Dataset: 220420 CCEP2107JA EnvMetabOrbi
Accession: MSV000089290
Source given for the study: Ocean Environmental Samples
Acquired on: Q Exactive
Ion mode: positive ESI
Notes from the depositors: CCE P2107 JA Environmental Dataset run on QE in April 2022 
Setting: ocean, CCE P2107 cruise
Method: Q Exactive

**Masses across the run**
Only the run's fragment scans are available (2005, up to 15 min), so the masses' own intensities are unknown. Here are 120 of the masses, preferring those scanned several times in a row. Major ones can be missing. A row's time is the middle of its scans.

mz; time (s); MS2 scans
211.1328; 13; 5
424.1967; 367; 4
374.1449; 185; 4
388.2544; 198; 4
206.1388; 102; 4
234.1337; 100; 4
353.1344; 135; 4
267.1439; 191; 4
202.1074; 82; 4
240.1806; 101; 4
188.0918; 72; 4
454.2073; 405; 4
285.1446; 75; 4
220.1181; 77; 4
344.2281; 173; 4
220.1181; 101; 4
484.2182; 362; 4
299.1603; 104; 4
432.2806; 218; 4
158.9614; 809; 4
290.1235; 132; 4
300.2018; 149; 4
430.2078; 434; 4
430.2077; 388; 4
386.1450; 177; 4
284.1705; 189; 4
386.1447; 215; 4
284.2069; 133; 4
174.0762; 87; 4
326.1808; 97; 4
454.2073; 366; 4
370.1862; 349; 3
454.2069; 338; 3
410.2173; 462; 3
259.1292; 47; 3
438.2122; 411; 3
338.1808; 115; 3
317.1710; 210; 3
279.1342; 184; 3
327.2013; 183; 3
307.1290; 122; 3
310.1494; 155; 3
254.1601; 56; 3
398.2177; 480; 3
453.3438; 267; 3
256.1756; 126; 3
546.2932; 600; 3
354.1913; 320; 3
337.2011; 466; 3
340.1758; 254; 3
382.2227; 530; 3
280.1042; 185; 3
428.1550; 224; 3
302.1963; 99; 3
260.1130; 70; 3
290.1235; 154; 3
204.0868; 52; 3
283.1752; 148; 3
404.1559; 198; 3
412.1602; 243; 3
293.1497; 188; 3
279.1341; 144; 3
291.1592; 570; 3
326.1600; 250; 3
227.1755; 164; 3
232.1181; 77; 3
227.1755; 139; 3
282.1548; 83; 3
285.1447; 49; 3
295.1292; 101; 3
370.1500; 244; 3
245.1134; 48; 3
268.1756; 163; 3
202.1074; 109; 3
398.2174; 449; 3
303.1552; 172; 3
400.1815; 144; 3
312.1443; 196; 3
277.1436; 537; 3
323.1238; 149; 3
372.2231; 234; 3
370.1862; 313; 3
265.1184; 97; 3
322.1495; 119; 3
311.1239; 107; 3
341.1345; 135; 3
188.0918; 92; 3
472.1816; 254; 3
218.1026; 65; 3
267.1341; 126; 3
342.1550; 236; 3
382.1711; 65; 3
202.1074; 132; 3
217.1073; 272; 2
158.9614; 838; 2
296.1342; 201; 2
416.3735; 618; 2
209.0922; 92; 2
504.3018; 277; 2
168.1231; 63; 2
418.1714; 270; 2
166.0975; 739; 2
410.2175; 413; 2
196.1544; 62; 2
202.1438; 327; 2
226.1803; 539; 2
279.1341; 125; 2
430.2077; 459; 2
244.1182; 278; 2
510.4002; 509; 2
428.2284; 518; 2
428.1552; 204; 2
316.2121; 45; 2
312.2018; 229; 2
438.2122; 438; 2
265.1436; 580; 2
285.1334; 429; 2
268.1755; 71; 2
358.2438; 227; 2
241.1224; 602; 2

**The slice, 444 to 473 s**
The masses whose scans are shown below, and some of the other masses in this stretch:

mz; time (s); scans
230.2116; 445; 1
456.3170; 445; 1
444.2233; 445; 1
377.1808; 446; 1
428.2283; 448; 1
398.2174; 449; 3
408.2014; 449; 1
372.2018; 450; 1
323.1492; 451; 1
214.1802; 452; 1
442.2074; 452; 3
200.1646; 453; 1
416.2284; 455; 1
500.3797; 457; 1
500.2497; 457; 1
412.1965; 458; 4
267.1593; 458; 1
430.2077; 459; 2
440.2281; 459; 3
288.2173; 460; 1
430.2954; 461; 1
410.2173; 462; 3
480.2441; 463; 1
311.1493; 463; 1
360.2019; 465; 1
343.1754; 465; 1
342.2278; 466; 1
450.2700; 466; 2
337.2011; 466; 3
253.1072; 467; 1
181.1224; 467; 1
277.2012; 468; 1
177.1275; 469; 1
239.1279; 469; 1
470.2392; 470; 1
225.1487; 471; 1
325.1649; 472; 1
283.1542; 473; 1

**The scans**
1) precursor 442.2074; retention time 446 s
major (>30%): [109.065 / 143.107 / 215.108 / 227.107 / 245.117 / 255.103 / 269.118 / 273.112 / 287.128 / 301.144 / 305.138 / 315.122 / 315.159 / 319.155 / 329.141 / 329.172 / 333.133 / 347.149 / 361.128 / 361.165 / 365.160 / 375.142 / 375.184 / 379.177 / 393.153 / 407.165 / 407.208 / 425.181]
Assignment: Ion C21H32NO9+, likely [M+NH4]+ of C21H28O9; structure open. Estimated probability 0.95.
Peak formulas, by exact mass: 425.181 = C21H29O9+ loss of NH3; 365.160 = C19H25O7+ loss of C2H7NO2; 361.165 = C20H25O6+; 361.128 = C19H21O7+; 347.149 = C19H23O6+; 333.133 = C18H21O6+; 319.155 = C18H23O5+; 315.159 = C19H23O4+; 315.122 = C18H19O5+; 305.138 = C17H21O5+; 301.144 = C18H21O4+; 245.117 = C15H17O3+; 227.107 = C15H15O2+; 143.107 = C8H15O2+; 109.065 = C7H9O+

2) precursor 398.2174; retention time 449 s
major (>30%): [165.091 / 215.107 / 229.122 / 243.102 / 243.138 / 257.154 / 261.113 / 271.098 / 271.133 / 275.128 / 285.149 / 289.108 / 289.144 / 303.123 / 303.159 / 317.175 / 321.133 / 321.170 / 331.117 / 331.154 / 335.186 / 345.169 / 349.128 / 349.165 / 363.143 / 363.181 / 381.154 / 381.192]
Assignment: Ion C20H32NO7+, likely [M+NH4]+ of C20H28O7; structure open. Estimated probability 0.99.
Peak formulas, by exact mass: 381.192 = C20H29O7+ loss of NH3; 363.181 = C20H27O6+ loss of H2O + NH3; 349.165 = C19H25O6+; 345.169 = C20H25O5+ loss of 2 H2O + NH3; 335.186 = C19H27O5+ loss of CH5NO2; 331.154 = C19H23O5+; 321.170 = C18H25O5+ loss of C2H7NO2; 321.133 = C17H21O6+; 317.175 = C19H25O4+; 303.159 = C18H23O4+; 303.123 = C17H19O5+; 289.144 = C17H21O4+; 285.149 = C18H21O3+; 271.133 = C17H19O3+; 257.154 = C17H21O2+; 215.107 = C14H15O2+; 165.091 = C10H13O2+

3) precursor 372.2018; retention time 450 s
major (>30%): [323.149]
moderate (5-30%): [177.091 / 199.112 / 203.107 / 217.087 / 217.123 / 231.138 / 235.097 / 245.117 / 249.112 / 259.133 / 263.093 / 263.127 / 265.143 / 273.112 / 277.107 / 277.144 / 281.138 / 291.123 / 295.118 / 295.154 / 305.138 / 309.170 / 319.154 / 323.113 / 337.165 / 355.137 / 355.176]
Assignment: Ion C18H30NO7+, likely [M+NH4]+ of C18H26O7; structure open. Estimated probability 0.99.
Peak formulas, by exact mass: 355.176 = C18H27O7+ loss of NH3; 337.165 = C18H25O6+ loss of H2O + NH3; 323.149 = C17H23O6+; 319.154 = C18H23O5+ loss of 2 H2O + NH3; 309.170 = C17H25O5+ loss of CH5NO2; 305.138 = C17H21O5+; 295.154 = C16H23O5+ loss of C2H7NO2; 295.118 = C15H19O6+; 291.123 = C16H19O5+; 281.138 = C15H21O5+ loss of C3H9NO2; 277.144 = C16H21O4+; 277.107 = C15H17O5+; 273.112 = C16H17O4+; 265.143 = C15H21O4+; 263.127 = C15H19O4+; 259.133 = C16H19O3+; 245.117 = C15H17O3+; 231.138 = C15H19O2+; 203.107 = C13H15O2+; 199.112 = C14H15O+; 177.091 = C11H13O2+

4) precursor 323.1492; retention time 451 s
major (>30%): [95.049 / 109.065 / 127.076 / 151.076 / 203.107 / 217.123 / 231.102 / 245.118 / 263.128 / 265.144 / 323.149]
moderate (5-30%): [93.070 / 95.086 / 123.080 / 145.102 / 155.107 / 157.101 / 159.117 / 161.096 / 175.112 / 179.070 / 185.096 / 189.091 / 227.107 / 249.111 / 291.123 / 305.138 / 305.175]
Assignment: The ion is C17H23O6+. Estimated probability 1.00.
Peak formulas, by exact mass: 323.149 = precursor; 305.138 = C17H21O5+ loss of H2O; 291.123 = C16H19O5+ loss of CH4O; 265.144 = C15H21O4+ loss of C2H2O2; 263.128 = C15H19O4+ loss of C2H4O2; 245.118 = C15H17O3+ loss of C2H6O3; 231.102 = C14H15O3+ loss of C3H8O3; 227.107 = C15H15O2+; 217.123 = C14H17O2+; 203.107 = C13H15O2+; 189.091 = C12H13O2+; 185.096 = C13H13O+; 179.070 = C10H11O3+; 175.112 = C12H15O+; 161.096 = C11H13O+; 159.117 = C12H15+; 157.101 = C12H13+; 155.107 = C9H15O2+; 151.076 = C9H11O2+; 145.102 = C11H13+; 127.076 = C7H11O2+; 123.080 = C8H11O+; 109.065 = C7H9O+; 95.086 = C7H11+; 95.049 = C6H7O+; 93.070 = C7H9+

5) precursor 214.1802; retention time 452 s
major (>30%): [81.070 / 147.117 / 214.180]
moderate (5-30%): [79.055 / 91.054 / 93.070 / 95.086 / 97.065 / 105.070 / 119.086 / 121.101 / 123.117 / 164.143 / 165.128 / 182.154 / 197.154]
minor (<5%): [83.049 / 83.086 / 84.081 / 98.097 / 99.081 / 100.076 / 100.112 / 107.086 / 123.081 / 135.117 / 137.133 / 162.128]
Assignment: The ion is C12H24NO2+. Estimated probability 1.00.
Peak formulas, by exact mass: 214.180 = precursor; 197.154 = C12H21O2+ loss of NH3; 182.154 = C11H20NO+ loss of CH4O; 165.128 = C11H17O+; 164.143 = C11H18N+; 162.128 = C11H16N+; 147.117 = C11H15+; 137.133 = C10H17+ loss of C2H7NO2; 135.117 = C10H15+; 123.117 = C9H15+ loss of C3H9NO2; 121.101 = C9H13+; 119.086 = C9H11+; 107.086 = C8H11+; 105.070 = C8H9+; 100.112 = C6H14N+; 100.076 = C5H10NO+; 99.081 = C6H11O+; 98.097 = C6H12N+; 97.065 = C6H9O+; 95.086 = C7H11+; 93.070 = C7H9+; 91.054 = C7H7+; 84.081 = C5H10N+; 83.086 = C6H11+; 83.049 = C5H7O+; 81.070 = C6H9+; 79.055 = C6H7+

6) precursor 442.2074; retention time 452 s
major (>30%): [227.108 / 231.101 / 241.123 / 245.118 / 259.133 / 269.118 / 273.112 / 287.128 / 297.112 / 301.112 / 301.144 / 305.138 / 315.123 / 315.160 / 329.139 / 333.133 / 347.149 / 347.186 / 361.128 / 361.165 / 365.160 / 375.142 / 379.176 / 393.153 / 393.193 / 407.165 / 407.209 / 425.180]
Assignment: Ion C21H32NO9+, likely [M+NH4]+ of C21H28O9; structure open. Estimated probability 0.98.
Peak formulas, by exact mass: 425.180 = C21H29O9+ loss of NH3; 379.176 = C20H27O7+ loss of CH5NO2; 365.160 = C19H25O7+ loss of C2H7NO2; 361.165 = C20H25O6+; 361.128 = C19H21O7+; 347.186 = C20H27O5+ loss of CH5NO4; 347.149 = C19H23O6+; 333.133 = C18H21O6+; 329.139 = C19H21O5+; 315.160 = C19H23O4+; 315.123 = C18H19O5+; 305.138 = C17H21O5+; 301.144 = C18H21O4+; 297.112 = C18H17O4+; 259.133 = C16H19O3+; 245.118 = C15H17O3+; 241.123 = C16H17O2+; 231.101 = C14H15O3+; 227.108 = C15H15O2+

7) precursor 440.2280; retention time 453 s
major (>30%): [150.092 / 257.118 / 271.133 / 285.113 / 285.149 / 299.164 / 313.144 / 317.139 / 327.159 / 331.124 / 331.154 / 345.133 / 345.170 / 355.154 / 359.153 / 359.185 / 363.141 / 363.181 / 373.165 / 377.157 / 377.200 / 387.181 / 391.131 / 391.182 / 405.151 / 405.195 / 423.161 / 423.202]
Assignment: The ion is C22H34NO8+. Estimated probability 1.00.
Peak formulas, by exact mass: 423.202 = C22H31O8+ loss of NH3; 387.181 = C22H27O6+ loss of 2 H2O + NH3; 373.165 = C21H25O6+; 363.181 = C20H27O6+ loss of C2H7NO2; 359.185 = C21H27O5+; 355.154 = C21H23O5+; 345.170 = C20H25O5+; 345.133 = C19H21O6+; 331.154 = C19H23O5+; 327.159 = C20H23O4+; 313.144 = C19H21O4+; 299.164 = C19H23O3+; 150.092 = C9H12NO+

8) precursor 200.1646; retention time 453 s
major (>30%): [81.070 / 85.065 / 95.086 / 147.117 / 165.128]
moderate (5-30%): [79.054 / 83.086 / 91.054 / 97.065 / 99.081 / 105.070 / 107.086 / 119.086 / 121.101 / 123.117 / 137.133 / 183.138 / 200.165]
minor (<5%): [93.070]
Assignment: The ion is C11H22NO2+. Estimated probability 0.96.
Peak formulas, by exact mass: 200.165 = precursor; 183.138 = C11H19O2+ loss of NH3; 165.128 = C11H17O+ loss of H2O + NH3; 147.117 = C11H15+ loss of 2 H2O + NH3; 137.133 = C10H17+ loss of CH5NO2; 123.117 = C9H15+ loss of C2H7NO2; 121.101 = C9H13+; 119.086 = C9H11+; 107.086 = C8H11+; 105.070 = C8H9+; 99.081 = C6H11O+; 97.065 = C6H9O+; 95.086 = C7H11+; 93.070 = C7H9+; 91.054 = C7H7+; 85.065 = C5H9O+; 83.086 = C6H11+; 81.070 = C6H9+; 79.054 = C6H7+

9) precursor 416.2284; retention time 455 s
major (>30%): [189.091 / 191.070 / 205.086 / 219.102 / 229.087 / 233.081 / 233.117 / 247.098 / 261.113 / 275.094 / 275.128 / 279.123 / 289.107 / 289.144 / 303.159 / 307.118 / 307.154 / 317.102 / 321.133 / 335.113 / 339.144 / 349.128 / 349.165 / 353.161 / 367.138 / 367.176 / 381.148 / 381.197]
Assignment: Ion C20H34NO8+, likely [M+NH4]+ of C20H30O8; structure open. Estimated probability 0.95.
Peak formulas, by exact mass: 367.176 = C19H27O7+; 353.161 = C18H25O7+; 349.165 = C19H25O6+; 339.144 = C17H23O7+; 321.133 = C17H21O6+; 307.154 = C17H23O5+; 303.159 = C18H23O4+; 289.144 = C17H21O4+; 219.102 = C13H15O3+; 205.086 = C12H13O3+; 191.070 = C11H11O3+; 189.091 = C12H13O2+

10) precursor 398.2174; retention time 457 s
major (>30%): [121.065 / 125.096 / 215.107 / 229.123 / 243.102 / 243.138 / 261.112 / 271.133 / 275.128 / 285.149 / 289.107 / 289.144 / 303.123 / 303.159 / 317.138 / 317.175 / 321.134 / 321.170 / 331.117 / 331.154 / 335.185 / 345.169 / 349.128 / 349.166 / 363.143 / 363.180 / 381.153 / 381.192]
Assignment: Ion C20H32NO7+, likely [M+NH4]+ of C20H28O7; structure open. Estimated probability 0.98.
Peak formulas, by exact mass: 381.192 = C20H29O7+ loss of NH3; 363.180 = C20H27O6+ loss of H2O + NH3; 349.166 = C19H25O6+; 345.169 = C20H25O5+ loss of 2 H2O + NH3; 335.185 = C19H27O5+ loss of CH5NO2; 331.154 = C19H23O5+; 321.170 = C18H25O5+ loss of C2H7NO2; 321.134 = C17H21O6+; 317.175 = C19H25O4+; 317.138 = C18H21O5+; 303.159 = C18H23O4+; 303.123 = C17H19O5+; 289.144 = C17H21O4+; 285.149 = C18H21O3+; 271.133 = C17H19O3+; 215.107 = C14H15O2+; 125.096 = C8H13O+; 121.065 = C8H9O+

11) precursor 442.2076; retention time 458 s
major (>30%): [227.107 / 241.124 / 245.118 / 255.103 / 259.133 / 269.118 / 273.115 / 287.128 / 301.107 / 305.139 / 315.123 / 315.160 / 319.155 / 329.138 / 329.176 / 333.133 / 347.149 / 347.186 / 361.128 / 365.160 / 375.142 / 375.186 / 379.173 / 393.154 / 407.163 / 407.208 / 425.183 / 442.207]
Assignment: Ion C21H32NO9+, likely [M+NH4]+ of C21H28O9; structure open. Estimated probability 0.97.
Peak formulas, by exact mass: 442.207 = precursor; 365.160 = C19H25O7+ loss of C2H7NO2; 361.128 = C19H21O7+; 347.186 = C20H27O5+ loss of CH5NO4; 347.149 = C19H23O6+; 333.133 = C18H21O6+; 329.176 = C20H25O4+; 329.138 = C19H21O5+; 319.155 = C18H23O5+; 315.160 = C19H23O4+; 315.123 = C18H19O5+; 305.139 = C17H21O5+; 259.133 = C16H19O3+; 245.118 = C15H17O3+; 241.124 = C16H17O2+; 227.107 = C15H15O2+

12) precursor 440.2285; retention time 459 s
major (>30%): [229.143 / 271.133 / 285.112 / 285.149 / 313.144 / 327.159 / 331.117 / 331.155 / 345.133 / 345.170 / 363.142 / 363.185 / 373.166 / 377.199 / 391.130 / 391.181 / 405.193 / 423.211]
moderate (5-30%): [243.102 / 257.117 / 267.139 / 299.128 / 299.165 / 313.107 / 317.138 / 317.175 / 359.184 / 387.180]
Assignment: Ion C22H34NO8+, likely [M+NH4]+ of C22H30O8; structure open.

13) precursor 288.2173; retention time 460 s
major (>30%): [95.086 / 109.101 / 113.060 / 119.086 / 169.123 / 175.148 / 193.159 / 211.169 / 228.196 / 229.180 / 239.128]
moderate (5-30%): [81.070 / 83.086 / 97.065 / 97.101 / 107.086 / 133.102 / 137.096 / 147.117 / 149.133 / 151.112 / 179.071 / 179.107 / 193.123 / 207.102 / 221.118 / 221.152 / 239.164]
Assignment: The ion is C15H30NO4+. Estimated probability 1.00.
Peak formulas, by exact mass: 239.164 = C14H23O3+; 229.180 = C13H25O3+ loss of C2H5NO; 228.196 = C13H26NO2+ loss of C2H4O2; 211.169 = C13H23O2+ loss of C2H7NO2; 193.159 = C13H21O+; 193.123 = C12H17O2+; 175.148 = C13H19+; 169.123 = C10H17O2+; 151.112 = C10H15O+; 149.133 = C11H17+; 147.117 = C11H15+; 137.096 = C9H13O+; 133.102 = C10H13+; 119.086 = C9H11+; 113.060 = C6H9O2+; 109.101 = C8H13+; 107.086 = C8H11+; 97.101 = C7H13+; 97.065 = C6H9O+; 95.086 = C7H11+; 83.086 = C6H11+; 81.070 = C6H9+

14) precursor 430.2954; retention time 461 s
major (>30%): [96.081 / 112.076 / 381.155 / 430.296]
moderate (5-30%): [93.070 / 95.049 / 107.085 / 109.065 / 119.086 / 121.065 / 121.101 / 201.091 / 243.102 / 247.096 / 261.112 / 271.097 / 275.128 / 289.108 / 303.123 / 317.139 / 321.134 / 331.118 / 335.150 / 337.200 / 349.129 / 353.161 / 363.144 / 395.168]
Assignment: The ion is C26H40NO4+. This scan alone may not settle the call. Estimated probability 0.95.
Peak formulas, by exact mass: 430.296 = precursor; 275.128 = C16H19O4+; 261.112 = C15H17O4+; 247.096 = C14H15O4+; 243.102 = C15H15O3+; 201.091 = C13H13O2+; 121.101 = C9H13+; 121.065 = C8H9O+; 119.086 = C9H11+; 112.076 = C6H10NO+; 109.065 = C7H9O+; 107.085 = C8H11+; 96.081 = C6H10N+; 95.049 = C6H7O+; 93.070 = C7H9+

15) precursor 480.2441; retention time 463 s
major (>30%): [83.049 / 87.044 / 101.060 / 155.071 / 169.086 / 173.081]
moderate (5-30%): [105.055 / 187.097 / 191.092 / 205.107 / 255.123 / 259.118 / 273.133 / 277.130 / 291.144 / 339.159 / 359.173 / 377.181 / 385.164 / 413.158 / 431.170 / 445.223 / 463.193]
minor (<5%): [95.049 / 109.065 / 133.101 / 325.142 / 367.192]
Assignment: Ion C21H38NO11+, likely [M+NH4]+ of C21H34O11; structure open. Estimated probability 0.98.
Peak formulas, by exact mass: 377.181 = C17H29O9+; 291.144 = C13H23O7+; 273.133 = C13H21O6+; 259.118 = C12H19O6+; 255.123 = C13H19O5+; 205.107 = C9H17O5+; 191.092 = C8H15O5+; 187.097 = C9H15O4+; 173.081 = C8H13O4+; 169.086 = C9H13O3+; 155.071 = C8H11O3+; 133.101 = C10H13+; 109.065 = C7H9O+; 105.055 = C4H9O3+; 101.060 = C5H9O2+; 95.049 = C6H7O+; 87.044 = C4H7O2+; 83.049 = C5H7O+

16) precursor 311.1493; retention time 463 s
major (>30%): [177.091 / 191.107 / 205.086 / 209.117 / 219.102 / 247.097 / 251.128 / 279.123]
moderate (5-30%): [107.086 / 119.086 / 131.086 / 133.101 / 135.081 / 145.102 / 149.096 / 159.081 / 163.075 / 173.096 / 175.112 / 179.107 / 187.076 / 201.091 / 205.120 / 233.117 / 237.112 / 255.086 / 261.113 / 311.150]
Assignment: The ion is C16H23O6+. Estimated probability 1.00.
Peak formulas, by exact mass: 311.150 = precursor; 279.123 = C15H19O5+ loss of CH4O; 261.113 = C15H17O4+; 255.086 = C12H15O6+ loss of C4H8; 251.128 = C14H19O4+ loss of C2H4O2; 247.097 = C14H15O4+; 237.112 = C13H17O4+ loss of C3H6O2; 233.117 = C14H17O3+ loss of C2H6O3; 219.102 = C13H15O3+ loss of C3H8O3; 209.117 = C12H17O3+; 205.086 = C12H13O3+; 201.091 = C13H13O2+; 191.107 = C12H15O2+; 179.107 = C11H15O2+; 177.091 = C11H13O2+; 175.112 = C12H15O+; 173.096 = C12H13O+; 163.075 = C10H11O2+; 159.081 = C11H11O+; 149.096 = C10H13O+; 145.102 = C11H13+; 135.081 = C9H11O+; 133.101 = C10H13+; 131.086 = C10H11+; 119.086 = C9H11+; 107.086 = C8H11+

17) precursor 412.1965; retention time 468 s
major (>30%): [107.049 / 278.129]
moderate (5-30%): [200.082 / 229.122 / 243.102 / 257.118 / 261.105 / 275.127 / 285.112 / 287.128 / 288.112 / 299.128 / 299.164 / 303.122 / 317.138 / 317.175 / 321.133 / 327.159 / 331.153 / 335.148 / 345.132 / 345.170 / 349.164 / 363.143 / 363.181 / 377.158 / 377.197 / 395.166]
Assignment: Ion C20H30NO8+, likely [M+NH4]+ of C20H26O8; structure open.

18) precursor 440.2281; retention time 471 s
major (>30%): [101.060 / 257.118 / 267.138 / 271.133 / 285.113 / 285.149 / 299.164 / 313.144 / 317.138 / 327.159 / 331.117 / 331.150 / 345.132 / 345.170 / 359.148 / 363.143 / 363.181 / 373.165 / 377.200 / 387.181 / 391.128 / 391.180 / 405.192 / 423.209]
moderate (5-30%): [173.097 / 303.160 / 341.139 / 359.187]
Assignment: Ion C22H34NO8+, likely [M+NH4]+ of C22H30O8; structure open. Estimated probability 0.97.
Peak formulas, by exact mass: 405.192 = C22H29O7+ loss of H2O + NH3; 387.181 = C22H27O6+ loss of 2 H2O + NH3; 373.165 = C21H25O6+; 363.181 = C20H27O6+ loss of C2H7NO2; 345.170 = C20H25O5+; 341.139 = C20H21O5+; 327.159 = C20H23O4+; 313.144 = C19H21O4+; 303.160 = C18H23O4+; 299.164 = C19H23O3+; 173.097 = C12H13O+; 101.060 = C5H9O2+

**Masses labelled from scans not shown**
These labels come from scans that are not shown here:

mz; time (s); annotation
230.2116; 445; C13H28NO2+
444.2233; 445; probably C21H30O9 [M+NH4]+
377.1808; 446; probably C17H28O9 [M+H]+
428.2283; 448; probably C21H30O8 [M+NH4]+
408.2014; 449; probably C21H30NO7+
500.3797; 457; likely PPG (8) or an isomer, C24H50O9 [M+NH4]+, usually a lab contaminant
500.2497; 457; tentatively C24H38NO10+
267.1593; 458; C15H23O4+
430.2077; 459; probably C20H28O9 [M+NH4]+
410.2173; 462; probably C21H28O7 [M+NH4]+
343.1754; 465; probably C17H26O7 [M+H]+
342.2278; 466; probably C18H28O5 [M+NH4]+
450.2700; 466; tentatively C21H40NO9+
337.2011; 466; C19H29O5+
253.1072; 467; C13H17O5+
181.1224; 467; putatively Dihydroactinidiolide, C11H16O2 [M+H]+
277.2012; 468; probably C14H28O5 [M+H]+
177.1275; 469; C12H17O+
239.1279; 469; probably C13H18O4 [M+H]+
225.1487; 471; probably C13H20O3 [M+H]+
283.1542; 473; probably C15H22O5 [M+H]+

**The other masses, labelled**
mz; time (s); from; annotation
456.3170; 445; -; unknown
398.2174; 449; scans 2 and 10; probably C20H28O7 [M+NH4]+
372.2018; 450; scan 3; probably C18H26O7 [M+NH4]+
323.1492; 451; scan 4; C17H23O6+
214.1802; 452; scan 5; C12H24NO2+
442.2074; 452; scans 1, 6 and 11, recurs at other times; probably C21H28O9 [M+NH4]+ (perhaps background, or a peak's tail)
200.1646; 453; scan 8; C11H22NO2+
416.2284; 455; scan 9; probably C20H30O8 [M+NH4]+
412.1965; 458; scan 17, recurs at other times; probably C20H26O8 [M+NH4]+ (perhaps background, or a peak's tail)
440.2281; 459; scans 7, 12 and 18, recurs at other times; probably C22H30O8 [M+NH4]+ (perhaps background, or a peak's tail)
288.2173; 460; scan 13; C15H30NO4+
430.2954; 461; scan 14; probably C26H40NO4+
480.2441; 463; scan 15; probably C21H34O11 [M+NH4]+
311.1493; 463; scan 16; C16H23O6+
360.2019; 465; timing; probably [M+NH4]+ of the molecule that gives 343.1754 (C17H26O7)
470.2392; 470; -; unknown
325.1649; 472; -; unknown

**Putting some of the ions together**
- At 465 s, 2 masses probably come from one molecule, C17H26O7: 343.1754 [M+H]+ and 360.2019 [M+NH4]+.